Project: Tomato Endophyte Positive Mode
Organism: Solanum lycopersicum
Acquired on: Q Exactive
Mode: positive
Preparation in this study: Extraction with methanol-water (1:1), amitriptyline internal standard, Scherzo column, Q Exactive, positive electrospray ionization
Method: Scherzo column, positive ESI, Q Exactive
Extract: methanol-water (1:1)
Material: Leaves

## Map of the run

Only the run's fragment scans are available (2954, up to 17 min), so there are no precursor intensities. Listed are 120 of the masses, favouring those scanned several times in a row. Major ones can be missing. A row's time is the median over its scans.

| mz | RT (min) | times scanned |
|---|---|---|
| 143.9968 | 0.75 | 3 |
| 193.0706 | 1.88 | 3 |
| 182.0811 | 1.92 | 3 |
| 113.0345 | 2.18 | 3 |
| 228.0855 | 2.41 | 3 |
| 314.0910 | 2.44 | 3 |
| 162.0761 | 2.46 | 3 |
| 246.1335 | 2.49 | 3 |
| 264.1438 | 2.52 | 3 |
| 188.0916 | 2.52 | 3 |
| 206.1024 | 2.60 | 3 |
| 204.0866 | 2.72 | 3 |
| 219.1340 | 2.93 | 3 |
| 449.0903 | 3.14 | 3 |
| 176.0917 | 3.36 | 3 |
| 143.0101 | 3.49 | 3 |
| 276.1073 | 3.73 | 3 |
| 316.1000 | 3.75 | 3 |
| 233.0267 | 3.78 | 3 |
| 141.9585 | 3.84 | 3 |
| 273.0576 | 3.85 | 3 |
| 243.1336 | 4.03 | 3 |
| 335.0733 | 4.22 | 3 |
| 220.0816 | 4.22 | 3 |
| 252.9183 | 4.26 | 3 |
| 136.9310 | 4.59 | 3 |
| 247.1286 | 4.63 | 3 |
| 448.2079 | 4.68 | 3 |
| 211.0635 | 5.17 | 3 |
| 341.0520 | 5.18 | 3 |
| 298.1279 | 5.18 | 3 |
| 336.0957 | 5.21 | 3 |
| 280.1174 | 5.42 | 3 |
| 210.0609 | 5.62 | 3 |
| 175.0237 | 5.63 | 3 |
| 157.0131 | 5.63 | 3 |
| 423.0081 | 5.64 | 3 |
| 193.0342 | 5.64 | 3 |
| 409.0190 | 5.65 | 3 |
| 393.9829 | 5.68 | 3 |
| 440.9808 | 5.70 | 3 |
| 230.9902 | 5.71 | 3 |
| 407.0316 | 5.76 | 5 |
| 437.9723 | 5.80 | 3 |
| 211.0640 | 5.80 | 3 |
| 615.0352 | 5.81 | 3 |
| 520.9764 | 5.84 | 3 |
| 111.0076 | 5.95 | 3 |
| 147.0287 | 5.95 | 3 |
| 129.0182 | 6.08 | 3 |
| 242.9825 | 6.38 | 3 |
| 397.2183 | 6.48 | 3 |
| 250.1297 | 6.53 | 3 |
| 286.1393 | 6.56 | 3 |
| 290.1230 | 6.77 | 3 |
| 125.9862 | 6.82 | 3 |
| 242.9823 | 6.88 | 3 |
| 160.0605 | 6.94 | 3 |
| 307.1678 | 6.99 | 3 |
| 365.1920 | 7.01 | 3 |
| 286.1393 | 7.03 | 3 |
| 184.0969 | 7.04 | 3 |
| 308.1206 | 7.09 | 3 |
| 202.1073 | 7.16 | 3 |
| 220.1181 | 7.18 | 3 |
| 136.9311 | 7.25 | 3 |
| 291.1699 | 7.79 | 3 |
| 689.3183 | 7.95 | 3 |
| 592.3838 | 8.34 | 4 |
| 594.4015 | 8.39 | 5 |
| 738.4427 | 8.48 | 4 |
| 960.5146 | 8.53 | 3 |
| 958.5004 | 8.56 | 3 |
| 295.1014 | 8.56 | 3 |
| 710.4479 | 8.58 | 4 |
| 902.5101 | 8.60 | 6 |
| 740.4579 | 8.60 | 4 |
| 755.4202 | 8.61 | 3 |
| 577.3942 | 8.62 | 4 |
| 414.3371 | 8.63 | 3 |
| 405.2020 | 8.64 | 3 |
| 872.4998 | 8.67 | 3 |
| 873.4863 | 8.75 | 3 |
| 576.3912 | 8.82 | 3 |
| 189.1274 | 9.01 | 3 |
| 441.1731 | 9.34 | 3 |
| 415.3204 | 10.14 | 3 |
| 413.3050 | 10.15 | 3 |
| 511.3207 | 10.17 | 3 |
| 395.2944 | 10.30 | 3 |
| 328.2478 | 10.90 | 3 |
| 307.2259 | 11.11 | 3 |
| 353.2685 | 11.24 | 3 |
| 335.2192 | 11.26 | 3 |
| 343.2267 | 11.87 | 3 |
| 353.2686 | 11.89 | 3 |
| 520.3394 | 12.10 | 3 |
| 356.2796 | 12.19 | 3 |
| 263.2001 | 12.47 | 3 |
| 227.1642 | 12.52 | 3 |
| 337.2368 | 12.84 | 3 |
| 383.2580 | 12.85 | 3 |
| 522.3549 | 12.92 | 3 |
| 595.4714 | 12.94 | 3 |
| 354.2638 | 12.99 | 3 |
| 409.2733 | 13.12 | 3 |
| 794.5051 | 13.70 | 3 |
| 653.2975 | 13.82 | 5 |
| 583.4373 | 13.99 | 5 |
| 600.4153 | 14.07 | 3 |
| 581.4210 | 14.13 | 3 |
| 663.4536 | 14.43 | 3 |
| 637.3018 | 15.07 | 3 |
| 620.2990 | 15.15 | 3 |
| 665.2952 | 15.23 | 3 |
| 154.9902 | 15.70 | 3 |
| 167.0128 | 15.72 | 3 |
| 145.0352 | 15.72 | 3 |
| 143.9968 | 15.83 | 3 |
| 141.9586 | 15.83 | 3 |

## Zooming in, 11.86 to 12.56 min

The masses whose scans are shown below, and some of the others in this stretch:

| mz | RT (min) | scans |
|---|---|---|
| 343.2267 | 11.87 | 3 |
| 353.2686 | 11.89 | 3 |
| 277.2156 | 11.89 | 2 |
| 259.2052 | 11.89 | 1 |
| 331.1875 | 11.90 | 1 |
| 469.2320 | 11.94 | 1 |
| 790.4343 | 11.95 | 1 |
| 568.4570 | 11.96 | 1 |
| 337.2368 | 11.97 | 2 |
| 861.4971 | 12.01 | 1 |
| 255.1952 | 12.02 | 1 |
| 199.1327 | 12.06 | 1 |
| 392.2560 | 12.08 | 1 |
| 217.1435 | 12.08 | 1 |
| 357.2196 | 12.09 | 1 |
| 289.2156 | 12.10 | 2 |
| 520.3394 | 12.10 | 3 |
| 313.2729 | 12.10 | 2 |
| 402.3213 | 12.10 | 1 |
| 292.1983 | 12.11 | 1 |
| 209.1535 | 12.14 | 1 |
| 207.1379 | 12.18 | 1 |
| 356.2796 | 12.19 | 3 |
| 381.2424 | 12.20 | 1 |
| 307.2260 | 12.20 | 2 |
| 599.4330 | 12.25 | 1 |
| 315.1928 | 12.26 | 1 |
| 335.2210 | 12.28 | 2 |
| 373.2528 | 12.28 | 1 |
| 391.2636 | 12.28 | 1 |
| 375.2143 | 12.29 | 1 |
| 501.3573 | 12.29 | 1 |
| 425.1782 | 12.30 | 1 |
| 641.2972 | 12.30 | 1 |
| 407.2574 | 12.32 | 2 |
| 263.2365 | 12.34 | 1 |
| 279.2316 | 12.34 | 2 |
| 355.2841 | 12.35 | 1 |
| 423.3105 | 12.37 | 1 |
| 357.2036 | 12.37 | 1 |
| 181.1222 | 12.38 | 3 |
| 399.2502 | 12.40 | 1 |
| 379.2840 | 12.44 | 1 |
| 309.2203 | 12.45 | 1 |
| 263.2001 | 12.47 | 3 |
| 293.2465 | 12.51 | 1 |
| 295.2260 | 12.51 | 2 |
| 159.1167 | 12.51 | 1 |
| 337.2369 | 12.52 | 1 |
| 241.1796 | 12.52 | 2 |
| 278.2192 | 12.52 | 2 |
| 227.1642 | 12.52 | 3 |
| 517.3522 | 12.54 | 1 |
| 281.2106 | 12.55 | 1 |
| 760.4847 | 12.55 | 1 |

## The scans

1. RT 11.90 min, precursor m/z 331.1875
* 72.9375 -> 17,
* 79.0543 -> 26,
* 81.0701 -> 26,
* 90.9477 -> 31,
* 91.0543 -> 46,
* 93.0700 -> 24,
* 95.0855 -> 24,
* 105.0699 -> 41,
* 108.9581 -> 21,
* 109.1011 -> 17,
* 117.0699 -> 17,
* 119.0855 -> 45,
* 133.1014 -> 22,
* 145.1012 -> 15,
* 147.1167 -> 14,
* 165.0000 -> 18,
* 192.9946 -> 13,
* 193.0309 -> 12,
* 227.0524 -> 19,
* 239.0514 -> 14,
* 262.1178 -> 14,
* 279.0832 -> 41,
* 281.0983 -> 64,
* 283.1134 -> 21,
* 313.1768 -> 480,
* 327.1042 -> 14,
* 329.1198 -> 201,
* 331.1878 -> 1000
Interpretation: Likely formula C18H28O4 ([M+Na]+, ion C18H28NaO4+). Estimated probability 0.90.
Assigned peaks: 79.0543 = C6H7+; 81.0701 = C6H9+; 91.0543 = C7H7+; 93.0700 = C7H9+; 95.0855 = C7H11+; 105.0699 = C8H9+; 119.0855 = C9H11+; 133.1014 = C10H13+; 313.1768 = C18H26NaO3+; 331.1878 = precursor

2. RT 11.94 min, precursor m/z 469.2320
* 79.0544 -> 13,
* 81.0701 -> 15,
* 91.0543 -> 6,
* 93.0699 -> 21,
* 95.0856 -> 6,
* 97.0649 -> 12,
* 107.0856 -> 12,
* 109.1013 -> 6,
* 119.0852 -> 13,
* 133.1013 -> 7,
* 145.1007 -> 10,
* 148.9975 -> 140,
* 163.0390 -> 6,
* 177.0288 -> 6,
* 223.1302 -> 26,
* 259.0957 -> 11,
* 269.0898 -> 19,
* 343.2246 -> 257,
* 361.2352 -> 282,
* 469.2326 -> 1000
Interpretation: Ion formula probably C22H39NaO7P+. This ion alone may not settle the call. Estimated probability 0.70.
Assigned peaks: 79.0544 = C6H7+; 81.0701 = C6H9+; 93.0699 = C7H9+; 97.0649 = C6H9O+; 107.0856 = C8H11+; 119.0852 = C9H11+; 148.9975 = C2H7NaO4P+; 223.1302 = C11H20NaO3+; 361.2352 = C20H34NaO4+; 469.2326 = precursor

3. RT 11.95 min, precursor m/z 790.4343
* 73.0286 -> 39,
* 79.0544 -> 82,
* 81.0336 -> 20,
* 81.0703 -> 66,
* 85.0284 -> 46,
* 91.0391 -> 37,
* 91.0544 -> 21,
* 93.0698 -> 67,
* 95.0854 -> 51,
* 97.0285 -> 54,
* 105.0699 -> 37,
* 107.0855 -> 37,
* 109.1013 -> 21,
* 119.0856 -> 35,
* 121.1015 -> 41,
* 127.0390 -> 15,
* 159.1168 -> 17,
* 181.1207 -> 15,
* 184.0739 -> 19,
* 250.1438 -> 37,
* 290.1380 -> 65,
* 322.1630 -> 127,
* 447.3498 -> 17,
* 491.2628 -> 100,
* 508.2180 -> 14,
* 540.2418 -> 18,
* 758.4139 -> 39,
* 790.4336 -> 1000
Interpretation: Low-mass fragments fit 159.1168 C12H15+, 127.0390 C6H7O3+, 121.1015 C9H13+, 119.0856 C9H11+, 109.1013 C8H13+, 107.0855 C8H11+, 105.0699 C8H9+, 97.0285 C5H5O2+, 95.0854 C7H11+, 93.0698 C7H9+, 91.0544 C7H7+, 91.0391 C3H7O3+, 85.0284 C4H5O2+, 81.0703 C6H9+, 81.0336 C5H5O+, 79.0544 C6H7+, 73.0286 C3H5O2+. Possible markers: 91.0544 (benzyl or tropylium). No confident formula. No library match.

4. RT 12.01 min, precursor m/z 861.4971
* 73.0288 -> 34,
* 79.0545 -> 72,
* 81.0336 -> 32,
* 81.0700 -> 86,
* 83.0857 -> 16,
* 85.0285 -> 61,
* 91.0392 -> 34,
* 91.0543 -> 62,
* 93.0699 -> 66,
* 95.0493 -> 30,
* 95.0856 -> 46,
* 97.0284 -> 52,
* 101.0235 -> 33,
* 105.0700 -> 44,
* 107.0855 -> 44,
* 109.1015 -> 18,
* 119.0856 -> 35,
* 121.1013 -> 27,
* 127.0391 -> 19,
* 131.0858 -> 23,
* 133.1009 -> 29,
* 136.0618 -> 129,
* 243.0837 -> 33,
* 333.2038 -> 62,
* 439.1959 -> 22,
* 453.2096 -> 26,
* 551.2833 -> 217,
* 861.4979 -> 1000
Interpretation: Low-mass fragments fit 136.0618 C5H6N5+, 133.1009 C10H13+, 131.0858 C10H11+, 127.0391 C6H7O3+, 121.1013 C9H13+, 119.0856 C9H11+, 109.1015 C8H13+, 107.0855 C8H11+, 105.0700 C8H9+, 101.0235 C4H5O3+, 97.0284 C5H5O2+, 95.0856 C7H11+, 95.0493 C6H7O+, 93.0699 C7H9+, 91.0543 C7H7+, 91.0392 C3H7O3+, 85.0285 C4H5O2+, 83.0857 C6H11+, 81.0700 C6H9+, 81.0336 C5H5O+, 79.0545 C6H7+, 73.0288 C3H5O2+. Possible markers: 136.0618 (protonated adenine), 91.0543 (benzyl or tropylium). No confident formula. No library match.

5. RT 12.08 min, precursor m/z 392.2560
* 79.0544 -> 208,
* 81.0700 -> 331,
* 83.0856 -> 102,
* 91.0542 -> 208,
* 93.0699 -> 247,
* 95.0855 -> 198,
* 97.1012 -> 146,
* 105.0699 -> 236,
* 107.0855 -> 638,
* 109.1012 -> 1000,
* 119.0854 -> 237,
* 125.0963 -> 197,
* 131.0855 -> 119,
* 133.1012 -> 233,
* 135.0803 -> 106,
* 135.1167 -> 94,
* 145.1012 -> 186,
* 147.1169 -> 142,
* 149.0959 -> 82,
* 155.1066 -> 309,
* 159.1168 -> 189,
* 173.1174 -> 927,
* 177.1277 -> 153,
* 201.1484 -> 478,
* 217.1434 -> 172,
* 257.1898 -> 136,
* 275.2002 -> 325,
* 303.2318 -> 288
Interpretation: Low-mass fragments fit 173.1174 C9H17O3+, 159.1168 C12H15+, 155.1066 C9H15O2+, 149.0959 C10H13O+, 147.1169 C11H15+, 145.1012 C11H13+, 135.1167 C10H15+, 135.0803 C9H11O+, 133.1012 C10H13+, 131.0855 C10H11+, 125.0963 C8H13O+, 119.0854 C9H11+, 109.1012 C8H13+, 107.0855 C8H11+, 105.0699 C8H9+, 97.1012 C7H13+, 95.0855 C7H11+, 93.0699 C7H9+, 91.0542 C7H7+, 83.0856 C6H11+, 81.0700 C6H9+, 79.0544 C6H7+. Possible markers: 91.0542 (benzyl or tropylium). Ranked ion formulas (unconfirmed): C19H39NO5P+, score 0.19. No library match.

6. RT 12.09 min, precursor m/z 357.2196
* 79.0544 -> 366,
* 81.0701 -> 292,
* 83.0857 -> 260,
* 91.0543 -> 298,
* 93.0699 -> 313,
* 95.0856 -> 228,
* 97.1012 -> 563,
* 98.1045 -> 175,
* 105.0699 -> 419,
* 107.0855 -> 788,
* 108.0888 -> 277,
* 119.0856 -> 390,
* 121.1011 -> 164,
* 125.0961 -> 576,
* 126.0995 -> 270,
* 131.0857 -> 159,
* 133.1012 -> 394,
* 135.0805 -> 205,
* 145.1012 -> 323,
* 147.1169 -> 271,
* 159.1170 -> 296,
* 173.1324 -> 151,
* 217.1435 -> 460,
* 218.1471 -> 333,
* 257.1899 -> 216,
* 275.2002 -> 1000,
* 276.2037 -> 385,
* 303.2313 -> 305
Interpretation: Low-mass fragments fit 173.1324 C13H17+, 159.1170 C12H15+, 147.1169 C11H15+, 145.1012 C11H13+, 135.0805 C9H11O+, 133.1012 C10H13+, 131.0857 C10H11+, 125.0961 C8H13O+, 121.1011 C9H13+, 119.0856 C9H11+, 107.0855 C8H11+, 105.0699 C8H9+, 97.1012 C7H13+, 95.0856 C7H11+, 93.0699 C7H9+, 91.0543 C7H7+, 83.0857 C6H11+, 81.0701 C6H9+, 79.0544 C6H7+. Possible markers: 91.0543 (benzyl or tropylium). No confident formula. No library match.

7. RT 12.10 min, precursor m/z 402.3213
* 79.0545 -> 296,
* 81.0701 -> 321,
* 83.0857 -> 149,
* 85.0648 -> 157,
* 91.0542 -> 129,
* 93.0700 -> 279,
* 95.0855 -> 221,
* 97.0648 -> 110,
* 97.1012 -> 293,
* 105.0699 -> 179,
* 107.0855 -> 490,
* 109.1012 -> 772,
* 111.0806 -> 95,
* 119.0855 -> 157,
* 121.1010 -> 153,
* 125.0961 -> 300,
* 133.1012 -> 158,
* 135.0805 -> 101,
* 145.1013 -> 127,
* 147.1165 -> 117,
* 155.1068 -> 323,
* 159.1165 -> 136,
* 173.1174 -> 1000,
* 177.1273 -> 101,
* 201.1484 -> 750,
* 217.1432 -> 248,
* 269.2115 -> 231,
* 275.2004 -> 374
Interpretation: Ion formula probably C22H44NO5+. Estimated probability 0.50.
Assigned peaks: 79.0545 = C6H7+; 81.0701 = C6H9+; 83.0857 = C6H11+; 85.0648 = C5H9O+; 91.0542 = C7H7+; 93.0700 = C7H9+; 95.0855 = C7H11+; 97.0648 = C6H9O+; 97.1012 = C7H13+; 105.0699 = C8H9+; 107.0855 = C8H11+; 109.1012 = C8H13+; 111.0806 = C7H11O+; 119.0855 = C9H11+; 121.1010 = C9H13+; 125.0961 = C8H13O+; 133.1012 = C10H13+; 135.0805 = C9H11O+; 145.1013 = C11H13+; 147.1165 = C11H15+; 155.1068 = C9H15O2+; 159.1165 = C12H15+; 173.1174 = C9H17O3+; 177.1273 = C12H17O+; 201.1484 = C11H21O3+; 217.1432 = C11H21O4+; 269.2115 = C16H29O3+

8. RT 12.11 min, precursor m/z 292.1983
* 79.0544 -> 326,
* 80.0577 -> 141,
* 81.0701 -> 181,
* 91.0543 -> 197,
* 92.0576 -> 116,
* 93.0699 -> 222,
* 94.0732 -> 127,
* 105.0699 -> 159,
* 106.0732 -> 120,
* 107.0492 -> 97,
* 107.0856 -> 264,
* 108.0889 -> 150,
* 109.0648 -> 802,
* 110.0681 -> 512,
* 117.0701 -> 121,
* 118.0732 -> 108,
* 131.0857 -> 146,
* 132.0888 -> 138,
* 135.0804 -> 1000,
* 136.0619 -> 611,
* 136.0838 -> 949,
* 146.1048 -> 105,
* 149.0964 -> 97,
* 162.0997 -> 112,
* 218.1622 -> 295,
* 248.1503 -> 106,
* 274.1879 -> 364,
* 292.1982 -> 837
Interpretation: The ion is C18H27O3+. The selected precursor is its M+1 isotope peak.

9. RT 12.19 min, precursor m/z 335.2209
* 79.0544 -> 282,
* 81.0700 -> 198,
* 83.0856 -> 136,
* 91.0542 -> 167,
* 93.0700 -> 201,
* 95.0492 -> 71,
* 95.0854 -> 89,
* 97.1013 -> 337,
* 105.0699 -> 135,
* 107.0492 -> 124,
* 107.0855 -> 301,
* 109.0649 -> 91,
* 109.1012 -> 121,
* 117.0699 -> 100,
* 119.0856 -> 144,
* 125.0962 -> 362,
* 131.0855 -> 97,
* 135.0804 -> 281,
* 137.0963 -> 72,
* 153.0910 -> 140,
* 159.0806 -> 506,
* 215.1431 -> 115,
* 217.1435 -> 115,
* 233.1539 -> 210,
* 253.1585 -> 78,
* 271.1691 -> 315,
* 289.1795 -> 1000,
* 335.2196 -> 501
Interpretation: Mass differences fit C2H6O to 289.1795. Ranked ion formulas (unconfirmed): C20H31O4+, score 0.90. The first would be C20H30O4 as [M+H]+. Under C20H31O4+: assigned product ions: 289.1795 C18H25O3+, 271.1691 C18H23O2+, 253.1585 C18H21O+, 233.1539 C15H21O2+, 217.1435 C11H21O4+, 215.1431 C15H19O+, 159.0806 C11H11O+, 153.0910 C9H13O2+, 137.0963 C9H13O+, 135.0804 C9H11O+, 131.0855 C10H11+, 125.0962 C8H13O+, 119.0856 C9H11+, 117.0699 C9H9+, 109.1012 C8H13+, 109.0649 C7H9O+, 107.0855 C8H11+, 107.0492 C7H7O+, 105.0699 C8H9+, 97.1013 C7H13+, 95.0854 C7H11+, 95.0492 C6H7O+, 93.0700 C7H9+, 91.0542 C7H7+, 83.0856 C6H11+, 81.0700 C6H9+, 79.0544 C6H7+. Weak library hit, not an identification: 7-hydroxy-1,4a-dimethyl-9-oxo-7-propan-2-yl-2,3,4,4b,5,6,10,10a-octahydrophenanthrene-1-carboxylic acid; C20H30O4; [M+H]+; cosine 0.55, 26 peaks.

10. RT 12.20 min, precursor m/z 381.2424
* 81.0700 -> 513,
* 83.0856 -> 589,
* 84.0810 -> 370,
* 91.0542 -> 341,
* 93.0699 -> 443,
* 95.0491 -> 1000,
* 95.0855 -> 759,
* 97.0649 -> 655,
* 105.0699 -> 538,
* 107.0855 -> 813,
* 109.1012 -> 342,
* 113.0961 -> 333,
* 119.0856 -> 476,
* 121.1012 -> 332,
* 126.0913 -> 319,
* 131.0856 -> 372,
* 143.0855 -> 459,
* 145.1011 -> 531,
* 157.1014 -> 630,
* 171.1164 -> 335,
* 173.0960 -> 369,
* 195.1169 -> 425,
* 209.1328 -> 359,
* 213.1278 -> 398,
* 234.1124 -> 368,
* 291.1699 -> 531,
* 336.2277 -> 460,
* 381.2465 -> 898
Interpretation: Low-mass fragments fit 171.1164 C13H15+, 157.1014 C12H13+, 145.1011 C11H13+, 143.0855 C11H11+, 131.0856 C10H11+, 126.0913 C7H12NO+, 121.1012 C9H13+, 119.0856 C9H11+, 113.0961 C7H13O+, 109.1012 C8H13+, 107.0855 C8H11+, 105.0699 C8H9+, 97.0649 C6H9O+, 95.0855 C7H11+, 95.0491 C6H7O+, 93.0699 C7H9+, 91.0542 C7H7+, 84.0810 C5H10N+, 83.0856 C6H11+, 81.0700 C6H9+. Possible markers: 91.0542 (benzyl or tropylium), 84.0810 (lysine or pipecolate immonium). No confident formula. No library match.

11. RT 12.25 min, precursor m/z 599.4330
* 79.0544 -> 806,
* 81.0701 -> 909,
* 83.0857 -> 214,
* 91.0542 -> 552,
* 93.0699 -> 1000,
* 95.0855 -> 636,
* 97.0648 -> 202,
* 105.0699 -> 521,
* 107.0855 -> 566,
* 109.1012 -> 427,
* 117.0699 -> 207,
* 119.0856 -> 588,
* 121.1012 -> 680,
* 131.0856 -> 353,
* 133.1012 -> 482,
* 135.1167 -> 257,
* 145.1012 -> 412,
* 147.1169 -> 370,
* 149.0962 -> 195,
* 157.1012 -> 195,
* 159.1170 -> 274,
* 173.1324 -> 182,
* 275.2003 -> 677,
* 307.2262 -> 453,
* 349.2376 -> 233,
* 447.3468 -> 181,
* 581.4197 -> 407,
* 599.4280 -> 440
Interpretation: Low-mass fragments fit 173.1324 C13H17+, 159.1170 C12H15+, 157.1012 C12H13+, 149.0962 C10H13O+, 147.1169 C11H15+, 145.1012 C11H13+, 135.1167 C10H15+, 133.1012 C10H13+, 131.0856 C10H11+, 121.1012 C9H13+, 119.0856 C9H11+, 117.0699 C9H9+, 109.1012 C8H13+, 107.0855 C8H11+, 105.0699 C8H9+, 97.0648 C6H9O+, 95.0855 C7H11+, 93.0699 C7H9+, 91.0542 C7H7+, 83.0857 C6H11+, 81.0701 C6H9+, 79.0544 C6H7+. Possible markers: 91.0542 (benzyl or tropylium). Ranked ion formulas (unconfirmed): C34H63O6S+, score 0.21. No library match.

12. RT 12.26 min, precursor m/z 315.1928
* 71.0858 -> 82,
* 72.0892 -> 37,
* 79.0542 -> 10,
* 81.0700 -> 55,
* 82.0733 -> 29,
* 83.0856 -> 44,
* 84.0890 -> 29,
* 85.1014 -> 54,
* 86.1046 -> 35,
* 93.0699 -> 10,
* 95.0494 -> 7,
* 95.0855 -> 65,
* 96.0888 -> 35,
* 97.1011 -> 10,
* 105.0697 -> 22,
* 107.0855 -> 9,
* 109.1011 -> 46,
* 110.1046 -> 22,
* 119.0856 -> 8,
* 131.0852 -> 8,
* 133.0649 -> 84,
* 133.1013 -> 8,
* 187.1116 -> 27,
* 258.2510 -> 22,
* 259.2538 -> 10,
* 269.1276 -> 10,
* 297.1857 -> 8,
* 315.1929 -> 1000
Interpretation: The ion is C18H28NaO3+. This ion alone may not settle the call. Estimated probability 0.95.
Assigned peaks: 71.0858 = C5H11+; 79.0542 = C6H7+; 81.0700 = C6H9+; 83.0856 = C6H11+; 85.1014 = C6H13+; 93.0699 = C7H9+; 95.0494 = C6H7O+; 95.0855 = C7H11+; 97.1011 = C7H13+; 105.0697 = C8H9+; 107.0855 = C8H11+; 109.1011 = C8H13+; 119.0856 = C9H11+; 131.0852 = C10H11+; 133.0649 = C9H9O+; 133.1013 = C10H13+; 187.1116 = C13H15O+; 315.1929 = precursor

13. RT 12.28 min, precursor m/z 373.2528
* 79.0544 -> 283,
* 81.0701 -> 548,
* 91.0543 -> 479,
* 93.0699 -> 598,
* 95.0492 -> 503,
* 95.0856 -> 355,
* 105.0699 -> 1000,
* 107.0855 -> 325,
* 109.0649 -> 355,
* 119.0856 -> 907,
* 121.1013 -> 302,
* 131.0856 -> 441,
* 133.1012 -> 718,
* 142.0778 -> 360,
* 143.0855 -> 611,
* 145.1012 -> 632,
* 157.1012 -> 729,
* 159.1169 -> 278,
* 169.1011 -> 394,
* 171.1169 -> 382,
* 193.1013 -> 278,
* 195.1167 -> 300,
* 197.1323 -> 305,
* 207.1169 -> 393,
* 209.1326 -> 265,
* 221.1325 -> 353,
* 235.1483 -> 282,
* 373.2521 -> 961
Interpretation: Ion formula probably C27H33O+. This ion alone may not settle the call. Estimated probability 0.79.
Assigned peaks: 79.0544 = C6H7+; 81.0701 = C6H9+; 91.0543 = C7H7+; 93.0699 = C7H9+; 95.0492 = C6H7O+; 95.0856 = C7H11+; 105.0699 = C8H9+; 107.0855 = C8H11+; 109.0649 = C7H9O+; 119.0856 = C9H11+; 121.1013 = C9H13+; 131.0856 = C10H11+; 133.1012 = C10H13+; 142.0778 = C11H10+•; 143.0855 = C11H11+; 145.1012 = C11H13+; 157.1012 = C12H13+; 159.1169 = C12H15+; 169.1011 = C13H13+; 171.1169 = C13H15+; 193.1013 = C15H13+; 195.1167 = C15H15+; 197.1323 = C15H17+; 207.1169 = C16H15+; 209.1326 = C16H17+; 221.1325 = C17H17+; 235.1483 = C18H19+; 373.2521 = precursor

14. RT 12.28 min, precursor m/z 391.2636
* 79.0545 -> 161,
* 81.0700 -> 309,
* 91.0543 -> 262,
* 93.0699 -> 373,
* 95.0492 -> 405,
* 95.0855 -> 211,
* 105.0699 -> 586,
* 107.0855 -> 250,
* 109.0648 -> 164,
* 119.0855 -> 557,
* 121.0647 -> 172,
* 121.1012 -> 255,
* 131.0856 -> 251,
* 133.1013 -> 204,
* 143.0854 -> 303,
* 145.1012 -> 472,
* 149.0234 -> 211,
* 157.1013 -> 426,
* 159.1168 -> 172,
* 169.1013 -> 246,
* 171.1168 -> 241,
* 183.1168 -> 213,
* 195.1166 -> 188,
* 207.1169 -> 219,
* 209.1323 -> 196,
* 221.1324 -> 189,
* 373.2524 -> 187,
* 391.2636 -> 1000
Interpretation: Ion formula probably C27H35O2+. Estimated probability 0.81.
Assigned peaks: 79.0545 = C6H7+; 81.0700 = C6H9+; 91.0543 = C7H7+; 93.0699 = C7H9+; 95.0492 = C6H7O+; 95.0855 = C7H11+; 105.0699 = C8H9+; 107.0855 = C8H11+; 109.0648 = C7H9O+; 119.0855 = C9H11+; 121.0647 = C8H9O+; 121.1012 = C9H13+; 131.0856 = C10H11+; 133.1013 = C10H13+; 143.0854 = C11H11+; 145.1012 = C11H13+; 157.1013 = C12H13+; 159.1168 = C12H15+; 169.1013 = C13H13+; 171.1168 = C13H15+; 183.1168 = C14H15+; 195.1166 = C15H15+; 207.1169 = C16H15+; 209.1323 = C16H17+; 221.1324 = C17H17+; 373.2524 = C27H33O+; 391.2636 = precursor

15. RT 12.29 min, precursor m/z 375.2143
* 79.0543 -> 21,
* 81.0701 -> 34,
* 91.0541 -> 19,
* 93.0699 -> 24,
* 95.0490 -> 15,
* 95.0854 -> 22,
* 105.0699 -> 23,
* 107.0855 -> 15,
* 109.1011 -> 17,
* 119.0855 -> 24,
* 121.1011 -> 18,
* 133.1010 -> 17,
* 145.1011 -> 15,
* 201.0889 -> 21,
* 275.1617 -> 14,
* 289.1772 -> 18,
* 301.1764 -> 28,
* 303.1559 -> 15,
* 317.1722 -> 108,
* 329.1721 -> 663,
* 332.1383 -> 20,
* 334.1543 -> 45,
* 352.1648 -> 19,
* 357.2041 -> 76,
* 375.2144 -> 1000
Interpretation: Likely formula C20H32O5 ([M+Na]+, ion C20H32NaO5+). Estimated probability 1.00.
Possible structures for C20H32O5 [M+Na]+ (probability): PGI2, CCCCCC(O)C=CC1C(O)CC2OC(=CCCCC(=O)O)CC21: 0.48; not listed: 0.52
Assigned peaks: 81.0701 = C6H9+; 301.1764 = C17H26NaO3+; 317.1722 = C17H26NaO4+; 329.1721 = C18H26NaO4+; 357.2041 = C20H30NaO4+; 375.2144 = precursor

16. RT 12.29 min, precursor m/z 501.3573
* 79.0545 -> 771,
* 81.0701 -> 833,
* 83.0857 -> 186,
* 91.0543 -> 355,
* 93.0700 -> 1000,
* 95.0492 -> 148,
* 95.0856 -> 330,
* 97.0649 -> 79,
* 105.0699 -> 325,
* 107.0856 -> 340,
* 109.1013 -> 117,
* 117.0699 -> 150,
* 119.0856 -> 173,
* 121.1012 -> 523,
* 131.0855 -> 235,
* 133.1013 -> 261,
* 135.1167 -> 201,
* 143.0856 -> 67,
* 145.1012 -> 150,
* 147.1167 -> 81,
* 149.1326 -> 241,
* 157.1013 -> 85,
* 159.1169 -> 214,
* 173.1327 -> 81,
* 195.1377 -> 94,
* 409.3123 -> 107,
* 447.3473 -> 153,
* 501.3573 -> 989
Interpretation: Ion formula probably C31H49O5+.
Assigned peaks: 79.0545 = C6H7+; 81.0701 = C6H9+; 83.0857 = C6H11+; 91.0543 = C7H7+; 93.0700 = C7H9+; 95.0492 = C6H7O+; 95.0856 = C7H11+; 97.0649 = C6H9O+; 105.0699 = C8H9+; 107.0856 = C8H11+; 109.1013 = C8H13+; 117.0699 = C9H9+; 119.0856 = C9H11+; 121.1012 = C9H13+; 131.0855 = C10H11+; 133.1013 = C10H13+; 135.1167 = C10H15+; 143.0856 = C11H11+; 145.1012 = C11H13+; 147.1167 = C11H15+; 149.1326 = C11H17+; 157.1013 = C12H13+; 159.1169 = C12H15+; 173.1327 = C13H17+; 195.1377 = C12H19O2+; 447.3473 = C28H47O4+; 501.3573 = precursor

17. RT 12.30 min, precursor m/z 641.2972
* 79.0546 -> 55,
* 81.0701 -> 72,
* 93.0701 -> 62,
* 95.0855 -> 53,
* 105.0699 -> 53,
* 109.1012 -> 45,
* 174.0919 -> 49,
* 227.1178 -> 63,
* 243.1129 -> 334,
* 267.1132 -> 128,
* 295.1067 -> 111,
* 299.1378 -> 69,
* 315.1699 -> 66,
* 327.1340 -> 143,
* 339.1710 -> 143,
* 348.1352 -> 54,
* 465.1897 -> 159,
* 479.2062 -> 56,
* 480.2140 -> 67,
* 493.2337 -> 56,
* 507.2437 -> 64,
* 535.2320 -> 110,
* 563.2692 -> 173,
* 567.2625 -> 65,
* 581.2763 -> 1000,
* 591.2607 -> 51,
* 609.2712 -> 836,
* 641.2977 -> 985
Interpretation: Mass differences fit CH4O to 609.2712, C2H4O2 to 581.2763. Low-mass fragments fit 105.0699 C8H9+, 95.0855 C7H11+, 93.0701 C7H9+, 81.0701 C6H9+, 79.0546 C6H7+. No confident formula. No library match.

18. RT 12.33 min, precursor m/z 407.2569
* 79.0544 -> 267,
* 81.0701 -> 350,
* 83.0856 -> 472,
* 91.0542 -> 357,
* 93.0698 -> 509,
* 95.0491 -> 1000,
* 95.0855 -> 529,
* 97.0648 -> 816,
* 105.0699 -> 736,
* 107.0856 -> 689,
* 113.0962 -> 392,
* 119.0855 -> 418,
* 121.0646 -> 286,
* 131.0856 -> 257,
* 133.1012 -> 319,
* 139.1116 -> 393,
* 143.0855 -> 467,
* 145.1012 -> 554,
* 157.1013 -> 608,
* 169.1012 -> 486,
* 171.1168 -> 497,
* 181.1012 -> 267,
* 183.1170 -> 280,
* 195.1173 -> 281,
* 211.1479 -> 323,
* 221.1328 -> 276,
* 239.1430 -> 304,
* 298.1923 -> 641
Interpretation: Ion formula probably C27H35O3+. Estimated probability 0.81.
Assigned peaks: 79.0544 = C6H7+; 81.0701 = C6H9+; 83.0856 = C6H11+; 91.0542 = C7H7+; 93.0698 = C7H9+; 95.0491 = C6H7O+; 95.0855 = C7H11+; 97.0648 = C6H9O+; 105.0699 = C8H9+; 107.0856 = C8H11+; 113.0962 = C7H13O+; 119.0855 = C9H11+; 121.0646 = C8H9O+; 131.0856 = C10H11+; 133.1012 = C10H13+; 139.1116 = C9H15O+; 143.0855 = C11H11+; 145.1012 = C11H13+; 157.1013 = C12H13+; 169.1012 = C13H13+; 171.1168 = C13H15+; 181.1012 = C14H13+; 183.1170 = C14H15+; 195.1173 = C15H15+; 211.1479 = C16H19+; 221.1328 = C17H17+; 239.1430 = C17H19O+; 298.1923 = C20H26O2+•

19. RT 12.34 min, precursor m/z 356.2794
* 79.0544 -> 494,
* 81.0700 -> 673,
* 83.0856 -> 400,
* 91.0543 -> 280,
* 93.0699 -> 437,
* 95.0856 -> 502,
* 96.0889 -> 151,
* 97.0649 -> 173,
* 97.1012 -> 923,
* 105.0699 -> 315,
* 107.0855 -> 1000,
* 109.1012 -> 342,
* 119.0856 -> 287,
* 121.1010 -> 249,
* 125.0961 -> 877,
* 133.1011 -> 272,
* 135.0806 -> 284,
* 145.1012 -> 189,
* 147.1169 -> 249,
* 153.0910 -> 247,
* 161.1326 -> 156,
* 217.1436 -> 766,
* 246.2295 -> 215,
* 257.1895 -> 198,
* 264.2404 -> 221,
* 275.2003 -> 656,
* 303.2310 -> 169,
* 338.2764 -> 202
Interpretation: Likely formula C20H34O4 ([M+NH4]+, ion C20H38NO4+). Estimated probability 0.86.
Assigned peaks: 79.0544 = C6H7+; 81.0700 = C6H9+; 83.0856 = C6H11+; 91.0543 = C7H7+; 93.0699 = C7H9+; 95.0856 = C7H11+; 97.0649 = C6H9O+; 97.1012 = C7H13+; 105.0699 = C8H9+; 107.0855 = C8H11+; 109.1012 = C8H13+; 119.0856 = C9H11+; 121.1010 = C9H13+; 125.0961 = C8H13O+; 133.1011 = C10H13+; 135.0806 = C9H11O+; 145.1012 = C11H13+; 147.1169 = C11H15+; 153.0910 = C9H13O2+; 161.1326 = C12H17+; 217.1436 = C11H21O4+; 257.1895 = C18H25O+; 275.2003 = C18H27O2+; 303.2310 = C20H31O2+

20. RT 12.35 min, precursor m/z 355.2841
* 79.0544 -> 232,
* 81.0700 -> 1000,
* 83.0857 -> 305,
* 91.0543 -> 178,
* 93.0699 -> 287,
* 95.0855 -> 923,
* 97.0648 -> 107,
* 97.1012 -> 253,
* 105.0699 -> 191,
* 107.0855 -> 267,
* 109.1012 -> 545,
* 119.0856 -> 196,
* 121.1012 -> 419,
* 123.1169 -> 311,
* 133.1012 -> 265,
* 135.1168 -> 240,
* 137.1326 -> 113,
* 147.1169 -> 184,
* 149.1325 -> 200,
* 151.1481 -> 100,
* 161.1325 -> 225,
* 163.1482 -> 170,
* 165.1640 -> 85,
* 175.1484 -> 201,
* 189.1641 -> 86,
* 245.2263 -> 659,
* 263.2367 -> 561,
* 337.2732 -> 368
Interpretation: Likely formula C21H38O4 ([M+H]+, ion C21H39O4+). Estimated probability 0.95.
Assigned peaks: 79.0544 = C6H7+; 81.0700 = C6H9+; 83.0857 = C6H11+; 91.0543 = C7H7+; 93.0699 = C7H9+; 95.0855 = C7H11+; 97.0648 = C6H9O+; 97.1012 = C7H13+; 105.0699 = C8H9+; 107.0855 = C8H11+; 109.1012 = C8H13+; 119.0856 = C9H11+; 121.1012 = C9H13+; 123.1169 = C9H15+; 133.1012 = C10H13+; 135.1168 = C10H15+; 137.1326 = C10H17+; 147.1169 = C11H15+; 149.1325 = C11H17+; 151.1481 = C11H19+; 161.1325 = C12H17+; 163.1482 = C12H19+; 165.1640 = C12H21+; 175.1484 = C13H19+; 189.1641 = C14H21+; 245.2263 = C18H29+; 263.2367 = C18H31O+; 337.2732 = C21H37O3+

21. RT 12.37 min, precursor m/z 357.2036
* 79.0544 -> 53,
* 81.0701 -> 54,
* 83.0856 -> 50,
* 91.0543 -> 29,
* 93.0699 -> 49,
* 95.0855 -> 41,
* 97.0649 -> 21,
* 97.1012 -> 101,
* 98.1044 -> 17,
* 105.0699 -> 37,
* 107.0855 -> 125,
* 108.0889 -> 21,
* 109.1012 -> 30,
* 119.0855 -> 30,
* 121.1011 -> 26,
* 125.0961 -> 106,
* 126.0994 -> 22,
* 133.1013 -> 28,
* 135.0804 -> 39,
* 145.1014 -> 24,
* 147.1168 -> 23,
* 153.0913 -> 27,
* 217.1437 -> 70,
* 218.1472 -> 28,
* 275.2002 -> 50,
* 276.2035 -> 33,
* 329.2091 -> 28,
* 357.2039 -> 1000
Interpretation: Ion formula probably C20H30NaO4+. This ion alone may not settle the call. Estimated probability 0.71.
Assigned peaks: 79.0544 = C6H7+; 81.0701 = C6H9+; 83.0856 = C6H11+; 91.0543 = C7H7+; 93.0699 = C7H9+; 95.0855 = C7H11+; 97.0649 = C6H9O+; 97.1012 = C7H13+; 105.0699 = C8H9+; 107.0855 = C8H11+; 109.1012 = C8H13+; 119.0855 = C9H11+; 121.1011 = C9H13+; 125.0961 = C8H13O+; 133.1013 = C10H13+; 135.0804 = C9H11O+; 145.1014 = C11H13+; 147.1168 = C11H15+; 153.0913 = C9H13O2+; 217.1437 = C11H21O4+; 275.2002 = C18H27O2+; 329.2091 = C19H30NaO3+; 357.2039 = precursor

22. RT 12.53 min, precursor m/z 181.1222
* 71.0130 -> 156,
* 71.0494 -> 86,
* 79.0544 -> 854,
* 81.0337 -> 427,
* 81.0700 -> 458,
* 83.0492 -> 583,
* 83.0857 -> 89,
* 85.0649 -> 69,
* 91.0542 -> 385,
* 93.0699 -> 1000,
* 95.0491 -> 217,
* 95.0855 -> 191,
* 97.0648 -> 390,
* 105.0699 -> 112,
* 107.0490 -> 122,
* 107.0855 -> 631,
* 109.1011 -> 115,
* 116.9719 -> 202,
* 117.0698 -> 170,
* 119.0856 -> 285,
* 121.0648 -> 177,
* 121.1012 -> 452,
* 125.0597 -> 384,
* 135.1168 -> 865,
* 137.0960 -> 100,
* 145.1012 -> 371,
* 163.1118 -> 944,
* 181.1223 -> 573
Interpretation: The ion is C11H17O2+. Possibly formed in the source. Estimated probability 1.00.
Assigned peaks: 71.0130 = C3H3O2+; 71.0494 = C4H7O+; 79.0544 = C6H7+; 81.0337 = C5H5O+; 81.0700 = C6H9+; 83.0492 = C5H7O+; 83.0857 = C6H11+; 85.0649 = C5H9O+; 91.0542 = C7H7+; 93.0699 = C7H9+; 95.0491 = C6H7O+; 95.0855 = C7H11+; 97.0648 = C6H9O+; 105.0699 = C8H9+; 107.0490 = C7H7O+; 107.0855 = C8H11+; 109.1011 = C8H13+; 117.0698 = C9H9+; 119.0856 = C9H11+; 121.0648 = C8H9O+; 121.1012 = C9H13+; 125.0597 = C7H9O2+; 135.1168 = C10H15+; 137.0960 = C9H13O+; 145.1012 = C11H13+; 163.1118 = C11H15O+; 181.1223 = precursor

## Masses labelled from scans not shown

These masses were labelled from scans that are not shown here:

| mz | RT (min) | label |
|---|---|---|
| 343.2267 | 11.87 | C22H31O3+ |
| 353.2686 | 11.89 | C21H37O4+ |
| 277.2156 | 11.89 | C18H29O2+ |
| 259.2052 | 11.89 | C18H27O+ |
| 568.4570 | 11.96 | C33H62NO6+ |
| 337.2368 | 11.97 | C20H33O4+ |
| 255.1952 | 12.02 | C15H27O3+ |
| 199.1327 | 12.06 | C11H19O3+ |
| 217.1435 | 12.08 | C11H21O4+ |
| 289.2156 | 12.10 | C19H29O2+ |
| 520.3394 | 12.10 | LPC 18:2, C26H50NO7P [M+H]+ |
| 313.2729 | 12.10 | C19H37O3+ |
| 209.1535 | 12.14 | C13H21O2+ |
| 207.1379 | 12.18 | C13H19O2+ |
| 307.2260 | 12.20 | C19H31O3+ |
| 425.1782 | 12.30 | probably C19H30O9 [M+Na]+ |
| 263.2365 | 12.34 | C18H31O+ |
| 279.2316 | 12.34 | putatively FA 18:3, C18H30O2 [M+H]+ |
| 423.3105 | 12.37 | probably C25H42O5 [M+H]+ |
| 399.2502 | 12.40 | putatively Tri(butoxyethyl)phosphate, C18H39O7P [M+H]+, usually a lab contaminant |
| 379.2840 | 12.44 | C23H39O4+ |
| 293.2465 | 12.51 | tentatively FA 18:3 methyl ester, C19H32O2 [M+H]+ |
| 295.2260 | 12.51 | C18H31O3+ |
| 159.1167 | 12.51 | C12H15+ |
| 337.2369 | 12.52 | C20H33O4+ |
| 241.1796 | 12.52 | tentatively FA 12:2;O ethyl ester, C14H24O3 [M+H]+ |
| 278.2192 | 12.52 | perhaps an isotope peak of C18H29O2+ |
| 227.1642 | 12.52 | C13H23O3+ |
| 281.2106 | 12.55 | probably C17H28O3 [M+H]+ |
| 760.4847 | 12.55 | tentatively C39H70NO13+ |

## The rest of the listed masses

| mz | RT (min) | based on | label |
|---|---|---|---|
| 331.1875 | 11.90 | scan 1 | probably C18H28O4 [M+Na]+ |
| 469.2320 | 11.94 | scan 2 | tentatively C22H39NaO7P+ |
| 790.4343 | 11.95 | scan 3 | unknown |
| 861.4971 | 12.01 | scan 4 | unknown |
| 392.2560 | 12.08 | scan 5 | unknown |
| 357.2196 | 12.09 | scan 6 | unknown |
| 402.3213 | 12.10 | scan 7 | tentatively C22H44NO5+ |
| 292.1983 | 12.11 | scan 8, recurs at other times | perhaps an isotope peak of C18H27O3+ (perhaps background, or a peak's tail) |
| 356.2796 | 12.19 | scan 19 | probably C20H34O4 [M+NH4]+ |
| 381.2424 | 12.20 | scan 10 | unknown |
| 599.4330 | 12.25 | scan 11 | unknown |
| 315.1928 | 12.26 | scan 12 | probably C18H28NaO3+ |
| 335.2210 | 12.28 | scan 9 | unknown |
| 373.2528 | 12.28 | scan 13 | tentatively C27H33O+ |
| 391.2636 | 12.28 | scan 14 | tentatively C27H35O2+ |
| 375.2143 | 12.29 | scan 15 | probably C20H32O5 [M+Na]+ |
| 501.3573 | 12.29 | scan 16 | tentatively C31H49O5+ |
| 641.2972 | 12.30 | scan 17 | unknown |
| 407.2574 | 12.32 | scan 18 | tentatively C27H35O3+ |
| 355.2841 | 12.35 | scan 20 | probably C21H38O4 [M+H]+ |
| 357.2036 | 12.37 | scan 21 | tentatively C20H30NaO4+ |
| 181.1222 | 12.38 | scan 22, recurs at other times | C11H17O2+ (perhaps background, or a peak's tail) |
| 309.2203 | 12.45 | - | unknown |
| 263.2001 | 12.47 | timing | probably [M+H-H2O]+ of the molecule that gives 281.2106 (C17H28O3) |
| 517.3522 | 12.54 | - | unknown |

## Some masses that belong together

- At 12.55 min, 2 masses probably come from one molecule, C17H28O3: 281.2106 [M+H]+ and 263.2001 [M+H-H2O]+.